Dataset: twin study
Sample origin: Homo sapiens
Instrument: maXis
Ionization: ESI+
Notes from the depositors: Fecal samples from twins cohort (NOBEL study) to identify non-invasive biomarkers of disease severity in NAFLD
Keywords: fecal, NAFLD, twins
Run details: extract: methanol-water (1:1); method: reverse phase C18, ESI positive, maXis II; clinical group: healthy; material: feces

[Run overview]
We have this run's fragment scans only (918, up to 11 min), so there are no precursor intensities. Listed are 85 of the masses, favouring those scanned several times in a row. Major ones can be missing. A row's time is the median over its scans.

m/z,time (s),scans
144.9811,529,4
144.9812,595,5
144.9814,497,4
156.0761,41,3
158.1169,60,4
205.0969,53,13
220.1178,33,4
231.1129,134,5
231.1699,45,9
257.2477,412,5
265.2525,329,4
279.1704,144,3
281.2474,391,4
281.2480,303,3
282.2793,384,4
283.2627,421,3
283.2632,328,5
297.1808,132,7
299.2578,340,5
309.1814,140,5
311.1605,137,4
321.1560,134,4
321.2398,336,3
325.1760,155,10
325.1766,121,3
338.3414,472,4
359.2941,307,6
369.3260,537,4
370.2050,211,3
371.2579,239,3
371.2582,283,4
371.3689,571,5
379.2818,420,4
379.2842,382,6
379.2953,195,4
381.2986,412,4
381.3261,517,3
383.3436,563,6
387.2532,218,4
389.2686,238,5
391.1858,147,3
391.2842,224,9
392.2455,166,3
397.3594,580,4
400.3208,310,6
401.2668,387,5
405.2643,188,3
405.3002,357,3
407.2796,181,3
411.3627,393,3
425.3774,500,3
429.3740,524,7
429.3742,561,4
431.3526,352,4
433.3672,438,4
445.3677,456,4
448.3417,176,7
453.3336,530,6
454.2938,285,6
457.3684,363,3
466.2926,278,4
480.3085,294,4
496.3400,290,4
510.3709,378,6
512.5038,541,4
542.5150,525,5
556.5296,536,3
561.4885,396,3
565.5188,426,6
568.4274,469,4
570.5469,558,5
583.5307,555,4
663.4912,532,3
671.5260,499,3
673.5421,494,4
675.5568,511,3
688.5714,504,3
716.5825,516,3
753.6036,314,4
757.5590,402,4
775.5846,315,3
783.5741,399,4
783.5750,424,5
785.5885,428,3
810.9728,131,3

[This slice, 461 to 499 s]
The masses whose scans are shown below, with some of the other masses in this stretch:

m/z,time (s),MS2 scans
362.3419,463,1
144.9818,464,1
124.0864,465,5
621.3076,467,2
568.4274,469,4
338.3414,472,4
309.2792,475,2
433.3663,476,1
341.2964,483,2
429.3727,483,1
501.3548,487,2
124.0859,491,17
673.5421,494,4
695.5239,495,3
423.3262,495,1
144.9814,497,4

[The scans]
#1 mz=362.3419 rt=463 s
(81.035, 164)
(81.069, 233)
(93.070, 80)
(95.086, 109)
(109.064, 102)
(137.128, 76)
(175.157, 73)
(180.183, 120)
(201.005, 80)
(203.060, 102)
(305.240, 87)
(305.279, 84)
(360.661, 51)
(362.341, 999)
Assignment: Best ion formula, uncertain: C24H44NO+.

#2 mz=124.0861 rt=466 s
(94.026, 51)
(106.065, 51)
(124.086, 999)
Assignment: Composition C6H10N3+; not identified further. A better scan would help confirm this.

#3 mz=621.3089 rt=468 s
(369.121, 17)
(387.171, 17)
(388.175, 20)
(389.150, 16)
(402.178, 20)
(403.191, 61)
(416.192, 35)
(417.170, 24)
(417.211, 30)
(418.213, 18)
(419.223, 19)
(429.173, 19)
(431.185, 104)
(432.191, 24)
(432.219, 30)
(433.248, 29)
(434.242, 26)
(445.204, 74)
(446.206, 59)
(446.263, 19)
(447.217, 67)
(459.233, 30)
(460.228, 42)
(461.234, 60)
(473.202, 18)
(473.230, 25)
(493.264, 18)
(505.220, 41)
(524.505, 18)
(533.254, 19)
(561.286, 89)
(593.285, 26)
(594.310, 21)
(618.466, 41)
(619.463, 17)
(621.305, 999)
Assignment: Best ion formula, uncertain: C37H41N4O5+. A better scan would help confirm this.
Chance of each structure for C37H40N4O5 [M+H]+: C=Cc1c(C)c2cc3nc(c4c5[nH]c(cc6nc(cc1[nH]2)C(C)=C6CC)c(C)c5C(=C)C4(O)C(=O)OC)C(CCC(=O)OCC)C3 0.24; something else 0.76
Assigned peaks: m/z 621.305 C37H41N4O5+ (precursor); m/z 593.285 C36H39N3O5+•; m/z 561.286 C35H37N4O3+ (C2H4O2 lost); m/z 533.254 C33H33N4O3+ (C4H8O2 lost); m/z 505.220 C31H29N4O3+; m/z 493.264 C36H33N2+; m/z 473.202 C35H25N2+; m/z 461.234 C30H29N4O+; m/z 460.228 C32H30NO2+; m/z 446.206 C26H28N3O4+; m/z 445.204 C31H27NO2+•; m/z 434.242 C26H32N3O3+; m/z 433.248 C27H33N2O3+; m/z 432.219 C30H28N2O+•; m/z 418.213 C30H28NO+; m/z 417.211 C21H29N4O5+; m/z 402.178 C24H24N3O3+; m/z 388.175 C24H24N2O3+•; m/z 369.121 C23H17N2O3+

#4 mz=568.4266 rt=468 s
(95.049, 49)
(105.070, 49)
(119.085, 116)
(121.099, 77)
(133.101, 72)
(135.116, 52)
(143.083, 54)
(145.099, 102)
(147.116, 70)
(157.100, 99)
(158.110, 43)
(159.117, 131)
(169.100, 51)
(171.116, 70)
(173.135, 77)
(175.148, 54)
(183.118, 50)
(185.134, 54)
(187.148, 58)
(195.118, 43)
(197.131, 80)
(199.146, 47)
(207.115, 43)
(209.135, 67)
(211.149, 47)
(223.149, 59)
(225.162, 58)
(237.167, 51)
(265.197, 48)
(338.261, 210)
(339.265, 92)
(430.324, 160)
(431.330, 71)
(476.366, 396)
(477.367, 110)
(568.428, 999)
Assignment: Fragments with one fitting formula: 171.116 C13H15+, 169.100 C13H13+, 159.117 C12H15+, 157.100 C12H13+, 147.116 C11H15+, 135.116 C10H15+, 133.101 C10H13+, 119.085 C9H11+. No confident formula. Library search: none.

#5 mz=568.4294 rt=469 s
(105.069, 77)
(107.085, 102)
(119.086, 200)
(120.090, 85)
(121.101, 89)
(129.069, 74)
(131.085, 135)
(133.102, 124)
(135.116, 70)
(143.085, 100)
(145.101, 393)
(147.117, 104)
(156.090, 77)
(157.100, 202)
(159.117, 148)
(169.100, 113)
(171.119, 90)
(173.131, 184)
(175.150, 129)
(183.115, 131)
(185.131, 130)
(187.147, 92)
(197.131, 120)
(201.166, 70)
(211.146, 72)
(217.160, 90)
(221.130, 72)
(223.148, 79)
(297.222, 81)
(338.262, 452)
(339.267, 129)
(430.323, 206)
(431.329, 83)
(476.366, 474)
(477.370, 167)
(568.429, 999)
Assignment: Fragments with one fitting formula: 173.131 C13H17+, 169.100 C13H13+, 159.117 C12H15+, 157.100 C12H13+, 147.117 C11H15+, 145.101 C11H13+, 143.085 C11H11+, 135.116 C10H15+, 131.085 C10H11+, 129.069 C10H9+, 121.101 C9H13+, 107.085 C8H11+, 105.069 C8H9+. No confident formula. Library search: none.

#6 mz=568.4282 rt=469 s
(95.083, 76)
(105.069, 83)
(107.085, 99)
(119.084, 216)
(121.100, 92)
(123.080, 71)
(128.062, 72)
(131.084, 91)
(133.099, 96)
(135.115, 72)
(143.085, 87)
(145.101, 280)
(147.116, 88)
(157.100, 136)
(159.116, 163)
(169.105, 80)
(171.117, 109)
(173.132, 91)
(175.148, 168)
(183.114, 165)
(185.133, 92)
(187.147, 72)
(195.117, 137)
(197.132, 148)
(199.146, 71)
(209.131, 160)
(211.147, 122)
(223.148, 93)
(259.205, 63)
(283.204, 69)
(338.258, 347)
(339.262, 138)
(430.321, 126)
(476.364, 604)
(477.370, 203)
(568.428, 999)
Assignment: Fragments with one fitting formula: 173.132 C13H17+, 171.117 C13H15+, 159.116 C12H15+, 157.100 C12H13+, 147.116 C11H15+, 145.101 C11H13+, 143.085 C11H11+, 131.084 C10H11+, 121.100 C9H13+, 119.084 C9H11+, 107.085 C8H11+, 105.069 C8H9+. No confident formula. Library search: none.

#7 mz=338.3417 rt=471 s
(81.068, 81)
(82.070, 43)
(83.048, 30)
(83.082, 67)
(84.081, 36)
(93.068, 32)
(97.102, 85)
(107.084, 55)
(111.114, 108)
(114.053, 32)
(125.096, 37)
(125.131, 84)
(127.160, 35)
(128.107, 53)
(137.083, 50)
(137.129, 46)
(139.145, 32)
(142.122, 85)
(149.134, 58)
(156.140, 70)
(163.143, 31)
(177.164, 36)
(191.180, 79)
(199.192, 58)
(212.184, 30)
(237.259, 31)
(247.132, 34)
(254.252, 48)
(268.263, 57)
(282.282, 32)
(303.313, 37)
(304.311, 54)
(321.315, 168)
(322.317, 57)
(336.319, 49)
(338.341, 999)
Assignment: A weak lead: FA 22:1 amide, C22H43NO, [M+H]+.

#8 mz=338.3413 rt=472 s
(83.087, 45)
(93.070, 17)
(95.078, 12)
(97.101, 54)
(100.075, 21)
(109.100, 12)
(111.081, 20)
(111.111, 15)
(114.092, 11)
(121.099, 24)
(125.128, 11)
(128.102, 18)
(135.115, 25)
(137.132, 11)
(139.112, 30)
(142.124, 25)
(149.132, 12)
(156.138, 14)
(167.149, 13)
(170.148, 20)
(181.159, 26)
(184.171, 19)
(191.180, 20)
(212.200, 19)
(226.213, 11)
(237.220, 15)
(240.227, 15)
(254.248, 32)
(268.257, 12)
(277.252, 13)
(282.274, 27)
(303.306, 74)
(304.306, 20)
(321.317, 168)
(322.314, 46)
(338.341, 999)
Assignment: Composition C22H44NO+; not identified further. A better scan would help confirm this.

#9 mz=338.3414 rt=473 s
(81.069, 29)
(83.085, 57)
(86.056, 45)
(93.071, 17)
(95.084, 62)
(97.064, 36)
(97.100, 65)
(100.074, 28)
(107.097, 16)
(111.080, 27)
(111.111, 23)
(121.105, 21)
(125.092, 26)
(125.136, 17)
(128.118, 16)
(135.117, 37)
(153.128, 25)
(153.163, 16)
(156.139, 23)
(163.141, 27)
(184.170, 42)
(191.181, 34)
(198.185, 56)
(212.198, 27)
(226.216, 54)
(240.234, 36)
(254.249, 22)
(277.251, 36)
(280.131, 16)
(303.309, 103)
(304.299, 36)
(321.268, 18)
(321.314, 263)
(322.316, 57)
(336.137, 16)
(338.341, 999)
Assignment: Likely the lipid FA 22:1 amide (C22H43NO, [M+H]+).
Assigned peaks: m/z 338.341 C22H44NO+ (precursor); m/z 321.314 C22H41O+ (NH3 lost); m/z 304.299 C21H38N+; m/z 226.216 C14H28NO+; m/z 198.185 C12H24NO+; m/z 153.163 C11H21+; m/z 111.080 C7H11O+; m/z 100.074 C5H10NO+; m/z 97.100 C7H13+; m/z 97.064 C6H9O+; m/z 95.084 C7H11+; m/z 83.085 C6H11+; m/z 81.069 C6H9+

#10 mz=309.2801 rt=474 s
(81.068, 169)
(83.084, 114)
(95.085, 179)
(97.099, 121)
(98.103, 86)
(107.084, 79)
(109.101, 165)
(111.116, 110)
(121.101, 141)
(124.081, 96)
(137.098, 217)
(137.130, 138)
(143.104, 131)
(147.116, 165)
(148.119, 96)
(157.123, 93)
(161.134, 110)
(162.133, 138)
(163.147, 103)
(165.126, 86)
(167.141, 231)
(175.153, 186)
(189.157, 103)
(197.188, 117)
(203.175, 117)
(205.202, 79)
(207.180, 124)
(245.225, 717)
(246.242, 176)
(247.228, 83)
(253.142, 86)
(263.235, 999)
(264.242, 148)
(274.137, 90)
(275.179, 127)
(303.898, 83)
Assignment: A weak lead: FA 18:2 ethyl ester, C20H36O2, [M+H]+. A better scan would help confirm this.
Assigned peaks: m/z 263.235 C18H31O+ (C2H6O lost); m/z 245.225 C18H29+; m/z 165.126 C11H17O+; m/z 163.147 C12H19+; m/z 147.116 C11H15+; m/z 121.101 C9H13+; m/z 111.116 C8H15+; m/z 109.101 C8H13+; m/z 95.085 C7H11+

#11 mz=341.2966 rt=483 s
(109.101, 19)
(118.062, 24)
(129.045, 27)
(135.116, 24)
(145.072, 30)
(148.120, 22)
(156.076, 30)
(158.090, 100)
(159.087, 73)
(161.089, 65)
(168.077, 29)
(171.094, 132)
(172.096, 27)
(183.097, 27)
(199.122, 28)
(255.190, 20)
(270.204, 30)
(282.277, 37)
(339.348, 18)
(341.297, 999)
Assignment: Fragments with one fitting formula: 135.116 C10H15+, 109.101 C8H13+. No confident formula. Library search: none.

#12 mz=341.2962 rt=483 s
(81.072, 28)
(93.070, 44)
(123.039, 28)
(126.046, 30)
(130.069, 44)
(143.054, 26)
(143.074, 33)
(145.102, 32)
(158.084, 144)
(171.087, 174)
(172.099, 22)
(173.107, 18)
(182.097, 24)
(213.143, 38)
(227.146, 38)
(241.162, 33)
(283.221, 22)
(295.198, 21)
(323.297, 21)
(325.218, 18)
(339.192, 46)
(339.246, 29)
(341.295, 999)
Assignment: Fragments with one fitting formula: 173.107 C11H13N2+, 93.070 C7H9+. No confident formula. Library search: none.

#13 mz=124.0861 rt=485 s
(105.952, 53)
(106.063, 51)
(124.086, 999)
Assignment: Composition C6H10N3+; not identified further. A better scan would help confirm this.

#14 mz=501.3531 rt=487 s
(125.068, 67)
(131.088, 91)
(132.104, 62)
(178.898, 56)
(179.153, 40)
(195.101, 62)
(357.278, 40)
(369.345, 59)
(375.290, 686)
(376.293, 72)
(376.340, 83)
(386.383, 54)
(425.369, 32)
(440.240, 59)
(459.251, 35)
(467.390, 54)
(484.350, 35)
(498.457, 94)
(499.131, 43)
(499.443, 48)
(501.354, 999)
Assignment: Best ion formula, uncertain: C29H50NaO5+. This ion alone may not settle the call.

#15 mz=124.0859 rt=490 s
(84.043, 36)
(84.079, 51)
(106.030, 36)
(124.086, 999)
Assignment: Composition C6H10N3+; not identified further. A better scan would help confirm this.

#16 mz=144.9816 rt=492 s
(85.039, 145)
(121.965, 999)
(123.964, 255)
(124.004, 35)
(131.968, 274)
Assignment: Best ion formula, uncertain: C2H7ClO3P+. A better scan would help confirm this. Much of the strong signal is not assigned to this ion.

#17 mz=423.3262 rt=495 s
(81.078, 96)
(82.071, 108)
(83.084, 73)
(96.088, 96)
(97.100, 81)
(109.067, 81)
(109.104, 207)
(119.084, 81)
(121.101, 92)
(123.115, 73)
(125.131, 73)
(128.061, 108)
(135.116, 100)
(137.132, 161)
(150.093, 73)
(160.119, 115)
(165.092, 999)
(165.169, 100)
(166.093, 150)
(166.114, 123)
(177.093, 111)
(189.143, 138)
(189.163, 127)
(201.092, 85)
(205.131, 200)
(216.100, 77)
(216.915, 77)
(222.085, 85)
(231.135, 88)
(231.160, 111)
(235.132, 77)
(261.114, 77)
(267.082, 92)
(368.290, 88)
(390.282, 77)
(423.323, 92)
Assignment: Best ion formula, uncertain: C29H43O2+. A better scan would help confirm this.

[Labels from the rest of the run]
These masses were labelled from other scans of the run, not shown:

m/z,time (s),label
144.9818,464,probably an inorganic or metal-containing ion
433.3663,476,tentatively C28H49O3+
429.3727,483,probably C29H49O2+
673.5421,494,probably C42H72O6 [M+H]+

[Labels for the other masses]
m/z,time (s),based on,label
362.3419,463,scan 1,tentatively C24H44NO+
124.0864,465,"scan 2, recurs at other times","probably C6H10N3+ (perhaps background, or a peak's tail)"
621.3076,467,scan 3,tentatively C37H41N4O5+
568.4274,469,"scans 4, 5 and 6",unassigned
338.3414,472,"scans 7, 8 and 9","likely FA 22:1 amide, C22H43NO [M+H]+, usually a lab contaminant"
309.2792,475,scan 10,"tentatively FA 18:2 ethyl ester, C20H36O2 [M+H]+"
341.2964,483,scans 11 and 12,unassigned
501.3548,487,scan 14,tentatively C29H50NaO5+
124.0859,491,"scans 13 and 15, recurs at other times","probably C6H10N3+ (perhaps background, or a peak's tail)"
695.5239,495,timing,probably [M+Na]+ of the molecule that gives 673.5421 (C42H72O6)
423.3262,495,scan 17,tentatively C29H43O2+
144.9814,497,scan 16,tentatively C2H7ClO3P+ (the spectrum may be mixed)

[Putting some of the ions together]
- At 494 s, 2 masses probably come from one molecule, C42H72O6: 673.5421 [M+H]+ and 695.5239 [M+Na]+.